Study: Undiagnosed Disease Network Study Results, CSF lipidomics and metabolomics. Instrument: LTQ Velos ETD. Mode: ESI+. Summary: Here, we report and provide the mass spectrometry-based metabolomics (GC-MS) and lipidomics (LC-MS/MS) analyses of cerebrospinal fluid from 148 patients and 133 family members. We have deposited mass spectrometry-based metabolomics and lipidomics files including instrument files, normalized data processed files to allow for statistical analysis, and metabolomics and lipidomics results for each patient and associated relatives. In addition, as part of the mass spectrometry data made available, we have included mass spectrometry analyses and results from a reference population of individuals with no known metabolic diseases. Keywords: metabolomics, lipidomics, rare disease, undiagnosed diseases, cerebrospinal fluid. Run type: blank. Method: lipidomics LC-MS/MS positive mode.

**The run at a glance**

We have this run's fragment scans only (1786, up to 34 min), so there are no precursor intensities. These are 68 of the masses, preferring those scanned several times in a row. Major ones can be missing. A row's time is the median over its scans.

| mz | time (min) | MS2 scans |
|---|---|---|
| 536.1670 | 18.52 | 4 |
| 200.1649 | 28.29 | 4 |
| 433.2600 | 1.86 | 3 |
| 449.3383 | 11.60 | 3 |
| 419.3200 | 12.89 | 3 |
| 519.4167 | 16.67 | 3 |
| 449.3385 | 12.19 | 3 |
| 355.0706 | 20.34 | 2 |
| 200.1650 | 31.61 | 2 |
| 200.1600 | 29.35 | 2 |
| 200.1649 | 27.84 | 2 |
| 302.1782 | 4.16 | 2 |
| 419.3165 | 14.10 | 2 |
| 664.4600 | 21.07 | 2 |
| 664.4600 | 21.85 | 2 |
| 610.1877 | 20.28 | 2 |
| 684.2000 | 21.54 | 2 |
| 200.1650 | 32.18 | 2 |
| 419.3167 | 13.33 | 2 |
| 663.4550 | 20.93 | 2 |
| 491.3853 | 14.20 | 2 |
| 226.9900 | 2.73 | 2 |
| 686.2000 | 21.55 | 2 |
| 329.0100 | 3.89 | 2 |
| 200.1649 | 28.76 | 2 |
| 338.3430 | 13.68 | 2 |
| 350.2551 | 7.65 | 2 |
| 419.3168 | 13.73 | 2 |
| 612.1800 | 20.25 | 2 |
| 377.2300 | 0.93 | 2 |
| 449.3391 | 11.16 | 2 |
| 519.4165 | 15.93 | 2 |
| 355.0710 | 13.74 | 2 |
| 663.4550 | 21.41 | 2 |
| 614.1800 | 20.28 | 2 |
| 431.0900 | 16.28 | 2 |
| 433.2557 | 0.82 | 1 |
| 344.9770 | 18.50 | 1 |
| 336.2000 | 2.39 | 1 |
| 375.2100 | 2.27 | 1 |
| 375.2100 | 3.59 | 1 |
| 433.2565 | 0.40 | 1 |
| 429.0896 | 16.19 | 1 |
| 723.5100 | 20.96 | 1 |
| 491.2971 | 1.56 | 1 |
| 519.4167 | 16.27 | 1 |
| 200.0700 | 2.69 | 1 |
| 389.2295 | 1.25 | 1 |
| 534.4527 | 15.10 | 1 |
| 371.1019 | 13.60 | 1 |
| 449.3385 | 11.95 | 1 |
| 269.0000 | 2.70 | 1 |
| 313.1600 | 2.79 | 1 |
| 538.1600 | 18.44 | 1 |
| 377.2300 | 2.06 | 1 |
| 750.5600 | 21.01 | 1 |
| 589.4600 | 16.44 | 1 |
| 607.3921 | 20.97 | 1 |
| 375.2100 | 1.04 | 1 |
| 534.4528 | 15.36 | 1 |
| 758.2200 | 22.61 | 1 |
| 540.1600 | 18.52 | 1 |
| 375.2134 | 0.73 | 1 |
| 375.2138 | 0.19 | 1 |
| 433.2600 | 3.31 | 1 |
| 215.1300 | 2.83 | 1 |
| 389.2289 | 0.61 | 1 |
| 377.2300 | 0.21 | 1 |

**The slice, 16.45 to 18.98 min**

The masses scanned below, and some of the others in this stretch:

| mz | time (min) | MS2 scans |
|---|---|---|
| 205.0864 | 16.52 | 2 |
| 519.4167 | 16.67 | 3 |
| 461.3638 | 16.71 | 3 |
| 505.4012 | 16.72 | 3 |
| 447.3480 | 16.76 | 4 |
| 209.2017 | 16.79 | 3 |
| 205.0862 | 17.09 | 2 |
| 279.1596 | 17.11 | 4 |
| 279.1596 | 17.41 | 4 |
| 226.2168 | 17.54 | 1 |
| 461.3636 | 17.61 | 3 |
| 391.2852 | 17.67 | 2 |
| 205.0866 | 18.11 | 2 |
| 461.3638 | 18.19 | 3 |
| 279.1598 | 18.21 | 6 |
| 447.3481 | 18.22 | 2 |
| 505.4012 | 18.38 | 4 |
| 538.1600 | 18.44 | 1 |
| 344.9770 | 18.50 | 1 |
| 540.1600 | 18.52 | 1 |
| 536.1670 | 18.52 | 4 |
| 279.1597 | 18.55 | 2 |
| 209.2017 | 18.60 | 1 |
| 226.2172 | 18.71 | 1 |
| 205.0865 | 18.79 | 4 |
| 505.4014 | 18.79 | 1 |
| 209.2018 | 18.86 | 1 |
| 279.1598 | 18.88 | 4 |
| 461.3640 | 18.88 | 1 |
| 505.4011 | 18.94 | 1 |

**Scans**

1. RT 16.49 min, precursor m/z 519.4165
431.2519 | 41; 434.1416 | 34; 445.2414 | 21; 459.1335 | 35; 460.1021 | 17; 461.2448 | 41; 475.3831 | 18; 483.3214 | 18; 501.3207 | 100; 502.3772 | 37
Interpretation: Tentative composition C31H55N2O4+. This scan alone may not settle the call.

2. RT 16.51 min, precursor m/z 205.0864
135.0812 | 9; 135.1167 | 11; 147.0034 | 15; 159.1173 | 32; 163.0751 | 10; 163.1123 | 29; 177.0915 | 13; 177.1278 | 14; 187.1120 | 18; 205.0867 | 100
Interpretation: Tentative composition C12H13O3+. This scan alone may not settle the call.

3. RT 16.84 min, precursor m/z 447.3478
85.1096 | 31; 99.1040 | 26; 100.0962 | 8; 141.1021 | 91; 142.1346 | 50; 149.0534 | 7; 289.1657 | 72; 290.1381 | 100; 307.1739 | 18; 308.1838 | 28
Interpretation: Tentative composition C28H47O4+. This scan alone may not settle the call. Some main peaks are unassigned, so the spectrum may be mixed.

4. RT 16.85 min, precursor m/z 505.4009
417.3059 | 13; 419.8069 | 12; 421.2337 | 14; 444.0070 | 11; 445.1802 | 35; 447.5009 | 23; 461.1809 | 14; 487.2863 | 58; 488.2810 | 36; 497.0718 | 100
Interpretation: Tentative composition C30H53N2O4+. This scan alone may not settle the call. Some main peaks are unassigned, so the spectrum may be mixed.

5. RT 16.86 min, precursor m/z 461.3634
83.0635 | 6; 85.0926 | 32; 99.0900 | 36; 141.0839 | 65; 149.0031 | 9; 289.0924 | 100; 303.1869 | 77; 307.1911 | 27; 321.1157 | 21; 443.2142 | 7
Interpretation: Tentative composition C29H49O4+. This scan alone may not settle the call. Some main peaks are unassigned, so the spectrum may be mixed.

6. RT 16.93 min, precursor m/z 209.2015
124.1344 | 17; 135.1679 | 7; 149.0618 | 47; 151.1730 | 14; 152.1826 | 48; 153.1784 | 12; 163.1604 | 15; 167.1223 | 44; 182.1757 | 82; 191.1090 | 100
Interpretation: Ion formula C13H25N2+; adduct and structure open. This scan alone may not settle the call.

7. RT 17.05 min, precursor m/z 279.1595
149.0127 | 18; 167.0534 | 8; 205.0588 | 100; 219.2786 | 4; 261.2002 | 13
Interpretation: Tentative composition C16H23O4+. This scan alone may not settle the call. Some main peaks are unassigned, so the spectrum may be mixed.

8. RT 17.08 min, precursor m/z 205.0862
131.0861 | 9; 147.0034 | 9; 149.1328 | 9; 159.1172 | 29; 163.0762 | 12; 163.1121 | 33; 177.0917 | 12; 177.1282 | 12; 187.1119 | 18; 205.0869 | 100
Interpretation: Tentative composition C12H13O3+. This scan alone may not settle the call.

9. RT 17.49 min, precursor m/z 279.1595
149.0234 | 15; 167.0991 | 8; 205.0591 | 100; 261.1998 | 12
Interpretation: Ion formula C16H23O4+; adduct and structure open. This scan alone may not settle the call. Some main peaks are unassigned, so the spectrum may be mixed.

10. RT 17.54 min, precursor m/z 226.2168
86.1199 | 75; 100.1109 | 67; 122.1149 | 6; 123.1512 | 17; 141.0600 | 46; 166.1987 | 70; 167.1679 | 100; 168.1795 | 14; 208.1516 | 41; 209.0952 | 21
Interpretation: Tentative composition C14H28NO+.

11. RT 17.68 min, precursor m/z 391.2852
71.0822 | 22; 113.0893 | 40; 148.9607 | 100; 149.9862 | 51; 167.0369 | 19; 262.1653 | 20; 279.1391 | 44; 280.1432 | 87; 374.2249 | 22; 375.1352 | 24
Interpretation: Tentative composition C24H39O4+. This scan alone may not settle the call. Some main peaks are unassigned, so the spectrum may be mixed.

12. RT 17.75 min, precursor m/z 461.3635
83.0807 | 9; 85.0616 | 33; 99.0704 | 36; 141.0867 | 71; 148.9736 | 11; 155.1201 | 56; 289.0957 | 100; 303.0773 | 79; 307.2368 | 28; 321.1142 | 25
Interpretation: Tentative composition C29H49O4+. This scan alone may not settle the call. Some main peaks are unassigned, so the spectrum may be mixed.

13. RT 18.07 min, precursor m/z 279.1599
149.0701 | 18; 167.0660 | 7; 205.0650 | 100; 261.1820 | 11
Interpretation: Tentative composition C16H23O4+. This scan alone may not settle the call. Some main peaks are unassigned, so the spectrum may be mixed.

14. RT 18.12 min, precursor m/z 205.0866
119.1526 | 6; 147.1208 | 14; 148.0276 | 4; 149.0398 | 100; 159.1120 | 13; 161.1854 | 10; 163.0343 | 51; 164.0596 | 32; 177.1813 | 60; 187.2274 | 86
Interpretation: Tentative composition C12H13O3+. This scan alone may not settle the call.

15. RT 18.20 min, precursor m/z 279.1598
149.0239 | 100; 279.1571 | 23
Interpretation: [M+H]+ of C16H22O4; a weak lead is Dibutyl phthalate, CCCCOC(=O)c1ccccc1C(=O)OCCCC or something close to it.
Annotated peaks:
  279.1571 C16H23O4+ precursor
  149.0239 C8H5O3+ loss of C8H18O

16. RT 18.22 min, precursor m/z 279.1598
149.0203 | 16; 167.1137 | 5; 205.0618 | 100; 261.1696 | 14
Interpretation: Ion formula C16H23O4+; adduct and structure open. This scan alone may not settle the call. Some main peaks are unassigned, so the spectrum may be mixed.

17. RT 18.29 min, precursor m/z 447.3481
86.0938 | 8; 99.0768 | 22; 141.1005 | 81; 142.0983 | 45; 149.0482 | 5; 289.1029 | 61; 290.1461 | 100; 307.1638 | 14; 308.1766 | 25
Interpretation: Tentative composition C28H47O4+. This scan alone may not settle the call. Some main peaks are unassigned, so the spectrum may be mixed.

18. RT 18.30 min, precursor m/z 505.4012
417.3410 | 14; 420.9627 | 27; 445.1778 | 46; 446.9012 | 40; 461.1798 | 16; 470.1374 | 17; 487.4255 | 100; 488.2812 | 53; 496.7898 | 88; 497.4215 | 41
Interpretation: Tentative composition C30H53N2O4+. This scan alone may not settle the call. Some main peaks are unassigned, so the spectrum may be mixed.

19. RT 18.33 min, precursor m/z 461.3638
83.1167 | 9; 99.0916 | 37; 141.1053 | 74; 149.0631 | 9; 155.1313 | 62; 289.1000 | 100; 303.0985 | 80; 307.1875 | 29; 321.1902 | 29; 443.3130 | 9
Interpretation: Ion formula C29H49O4+; adduct and structure open. This scan alone may not settle the call. Some main peaks are unassigned, so the spectrum may be mixed.

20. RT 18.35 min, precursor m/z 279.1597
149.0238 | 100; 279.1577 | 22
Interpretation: [M+H]+ of C16H22O4; a weak lead is Dibutyl phthalate, CCCCOC(=O)c1ccccc1C(=O)OCCCC or something close to it. Class: Benzene and substituted derivatives.
Annotated peaks:
  279.1577 C16H23O4+ precursor
  149.0238 C8H5O3+ loss of C8H18O

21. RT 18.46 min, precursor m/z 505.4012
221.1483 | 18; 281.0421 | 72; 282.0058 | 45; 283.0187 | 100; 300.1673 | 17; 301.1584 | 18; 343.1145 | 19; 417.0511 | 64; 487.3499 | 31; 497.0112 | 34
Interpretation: Tentative composition C30H53N2O4+. This scan alone may not settle the call. Some main peaks are unassigned, so the spectrum may be mixed.

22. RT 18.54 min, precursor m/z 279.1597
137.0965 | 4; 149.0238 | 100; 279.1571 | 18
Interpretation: Ion C16H23O4+, likely [M+H]+ of C16H22O4; structure open.
Annotated peaks:
  279.1571 C16H23O4+ precursor
  149.0238 C8H5O3+ loss of C8H18O
  137.0965 C9H13O+ loss of C7H10O3

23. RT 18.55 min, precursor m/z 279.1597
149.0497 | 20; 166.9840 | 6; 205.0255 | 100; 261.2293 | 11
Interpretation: Tentative composition C16H23O4+. This scan alone may not settle the call. Some main peaks are unassigned, so the spectrum may be mixed.

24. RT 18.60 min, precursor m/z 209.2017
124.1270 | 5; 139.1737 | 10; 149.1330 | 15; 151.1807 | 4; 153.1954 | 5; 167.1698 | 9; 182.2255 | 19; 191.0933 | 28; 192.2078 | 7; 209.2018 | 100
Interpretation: Ion formula C13H25N2+; adduct and structure open. This scan alone may not settle the call.

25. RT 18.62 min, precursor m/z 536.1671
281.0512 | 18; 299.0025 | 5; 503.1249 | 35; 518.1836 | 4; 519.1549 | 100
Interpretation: Reads as siloxane background ion. This scan alone may not settle the call.

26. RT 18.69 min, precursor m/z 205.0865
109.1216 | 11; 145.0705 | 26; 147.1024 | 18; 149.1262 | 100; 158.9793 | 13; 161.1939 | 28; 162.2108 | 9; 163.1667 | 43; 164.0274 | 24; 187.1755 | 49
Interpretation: Tentative composition C12H13O3+. This scan alone may not settle the call. Some main peaks are unassigned, so the spectrum may be mixed.

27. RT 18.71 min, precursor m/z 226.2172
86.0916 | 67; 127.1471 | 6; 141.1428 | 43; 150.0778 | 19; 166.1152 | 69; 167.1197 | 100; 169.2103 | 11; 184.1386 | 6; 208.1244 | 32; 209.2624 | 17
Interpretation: By mass alone: 127.1471 C9H19+. No formula scored well. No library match.

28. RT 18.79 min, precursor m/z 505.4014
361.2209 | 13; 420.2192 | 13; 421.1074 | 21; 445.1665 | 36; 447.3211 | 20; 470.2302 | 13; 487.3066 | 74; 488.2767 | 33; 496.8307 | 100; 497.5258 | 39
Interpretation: Tentative composition C30H53N2O4+. This scan alone may not settle the call. Some main peaks are unassigned, so the spectrum may be mixed.

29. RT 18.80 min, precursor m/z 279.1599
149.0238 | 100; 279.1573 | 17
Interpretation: [M+H]+ of C16H22O4; a weak lead is Dibutyl phthalate, CCCCOC(=O)c1ccccc1C(=O)OCCCC or something close to it. Class: Benzene and substituted derivatives.
Annotated peaks:
  279.1573 C16H23O4+ precursor
  149.0238 C8H5O3+ loss of C8H18O

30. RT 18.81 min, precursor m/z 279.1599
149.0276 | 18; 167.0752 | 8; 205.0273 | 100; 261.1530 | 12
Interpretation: Ion formula C16H23O4+; adduct and structure open. This scan alone may not settle the call. Some main peaks are unassigned, so the spectrum may be mixed.

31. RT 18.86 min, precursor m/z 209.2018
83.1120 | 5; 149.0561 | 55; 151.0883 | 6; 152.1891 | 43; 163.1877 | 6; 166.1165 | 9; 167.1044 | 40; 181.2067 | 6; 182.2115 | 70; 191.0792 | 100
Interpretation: Ion formula C13H25N2+; adduct and structure open. This scan alone may not settle the call.

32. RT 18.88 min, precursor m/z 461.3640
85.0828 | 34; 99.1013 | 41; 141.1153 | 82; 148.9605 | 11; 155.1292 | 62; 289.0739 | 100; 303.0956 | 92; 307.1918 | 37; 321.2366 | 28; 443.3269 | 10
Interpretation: Tentative composition C29H49O4+. This scan alone may not settle the call. Some main peaks are unassigned, so the spectrum may be mixed.

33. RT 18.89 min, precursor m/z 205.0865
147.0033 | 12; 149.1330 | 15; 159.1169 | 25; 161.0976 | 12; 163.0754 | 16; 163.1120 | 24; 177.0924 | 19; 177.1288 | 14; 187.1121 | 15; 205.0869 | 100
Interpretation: Tentative composition C12H13O3+.

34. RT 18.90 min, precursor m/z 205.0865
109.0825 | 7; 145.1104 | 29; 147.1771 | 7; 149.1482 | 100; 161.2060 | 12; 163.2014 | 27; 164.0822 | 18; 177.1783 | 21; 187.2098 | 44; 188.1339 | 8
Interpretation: Tentative composition C12H13O3+. This scan alone may not settle the call. Some main peaks are unassigned, so the spectrum may be mixed.

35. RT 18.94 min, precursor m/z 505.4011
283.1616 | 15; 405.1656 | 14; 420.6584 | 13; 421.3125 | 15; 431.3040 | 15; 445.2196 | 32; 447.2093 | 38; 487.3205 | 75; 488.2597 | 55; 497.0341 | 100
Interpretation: Tentative composition C30H53N2O4+. This scan alone may not settle the call.

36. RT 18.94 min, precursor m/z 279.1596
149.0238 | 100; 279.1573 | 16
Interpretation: [M+H]+ of C16H22O4; a weak lead is Dibutyl phthalate, CCCCOC(=O)c1ccccc1C(=O)OCCCC or something close to it. Class: Benzene and substituted derivatives.
Annotated peaks:
  279.1573 C16H23O4+ precursor
  149.0238 C8H5O3+ loss of C8H18O

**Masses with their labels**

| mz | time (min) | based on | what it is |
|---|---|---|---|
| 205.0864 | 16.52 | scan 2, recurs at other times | tentatively C12H13O3+ (perhaps background, or a peak's tail) |
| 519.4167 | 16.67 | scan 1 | tentatively C31H55N2O4+ |
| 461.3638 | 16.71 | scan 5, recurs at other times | tentatively C29H49O4+ (the spectrum may be mixed) (perhaps background, or a peak's tail) |
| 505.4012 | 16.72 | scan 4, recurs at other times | tentatively C30H53N2O4+ (the spectrum may be mixed) (perhaps background, or a peak's tail) |
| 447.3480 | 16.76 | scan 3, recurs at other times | tentatively C28H47O4+ (the spectrum may be mixed) (perhaps background, or a peak's tail) |
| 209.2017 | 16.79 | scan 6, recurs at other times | probably C13H25N2+ (perhaps background, or a peak's tail) |
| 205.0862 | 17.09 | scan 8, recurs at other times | tentatively C12H13O3+ (perhaps background, or a peak's tail) |
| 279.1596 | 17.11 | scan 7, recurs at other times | tentatively C16H23O4+ (the spectrum may be mixed) (perhaps background, or a peak's tail) |
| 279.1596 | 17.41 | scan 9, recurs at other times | probably C16H23O4+ (the spectrum may be mixed) (perhaps background, or a peak's tail) |
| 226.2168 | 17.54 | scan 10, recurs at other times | tentatively C14H28NO+ (perhaps background, or a peak's tail) |
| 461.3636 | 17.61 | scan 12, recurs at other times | tentatively C29H49O4+ (the spectrum may be mixed) (perhaps background, or a peak's tail) |
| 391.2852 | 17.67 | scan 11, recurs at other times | tentatively C24H39O4+ (the spectrum may be mixed) (perhaps background, or a peak's tail) |
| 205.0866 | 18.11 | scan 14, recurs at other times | tentatively C12H13O3+ (perhaps background, or a peak's tail) |
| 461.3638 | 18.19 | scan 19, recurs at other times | probably C29H49O4+ (the spectrum may be mixed) (perhaps background, or a peak's tail) |
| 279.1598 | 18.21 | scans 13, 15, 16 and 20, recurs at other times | tentatively Dibutyl phthalate or an isomer, C16H22O4 [M+H]+, usually a lab contaminant (perhaps background, or a peak's tail) |
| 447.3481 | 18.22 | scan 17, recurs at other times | tentatively C28H47O4+ (the spectrum may be mixed) (perhaps background, or a peak's tail) |
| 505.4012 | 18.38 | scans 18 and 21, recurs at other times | tentatively C30H53N2O4+ (the spectrum may be mixed) (perhaps background, or a peak's tail) |
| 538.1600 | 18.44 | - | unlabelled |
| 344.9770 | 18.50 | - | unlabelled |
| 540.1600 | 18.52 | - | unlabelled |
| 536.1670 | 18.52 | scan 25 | probably a siloxane background ion |
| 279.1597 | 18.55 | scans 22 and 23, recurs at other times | probably C16H22O4 [M+H]+ (perhaps background, or a peak's tail) |
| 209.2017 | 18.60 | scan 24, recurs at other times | probably C13H25N2+ (perhaps background, or a peak's tail) |
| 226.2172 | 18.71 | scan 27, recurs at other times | unlabelled (perhaps background, or a peak's tail) |
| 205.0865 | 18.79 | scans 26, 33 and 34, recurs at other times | tentatively C12H13O3+ (the spectrum may be mixed) (perhaps background, or a peak's tail) |
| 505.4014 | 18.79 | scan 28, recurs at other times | tentatively C30H53N2O4+ (the spectrum may be mixed) (perhaps background, or a peak's tail) |
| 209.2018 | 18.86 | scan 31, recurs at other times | probably C13H25N2+ (perhaps background, or a peak's tail) |
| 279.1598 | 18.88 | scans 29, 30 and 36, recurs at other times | tentatively Dibutyl phthalate or an isomer, C16H22O4 [M+H]+, usually a lab contaminant (perhaps background, or a peak's tail) |
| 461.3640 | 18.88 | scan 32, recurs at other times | tentatively C29H49O4+ (the spectrum may be mixed) (perhaps background, or a peak's tail) |
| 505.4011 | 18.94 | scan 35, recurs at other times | tentatively C30H53N2O4+ (perhaps background, or a peak's tail) |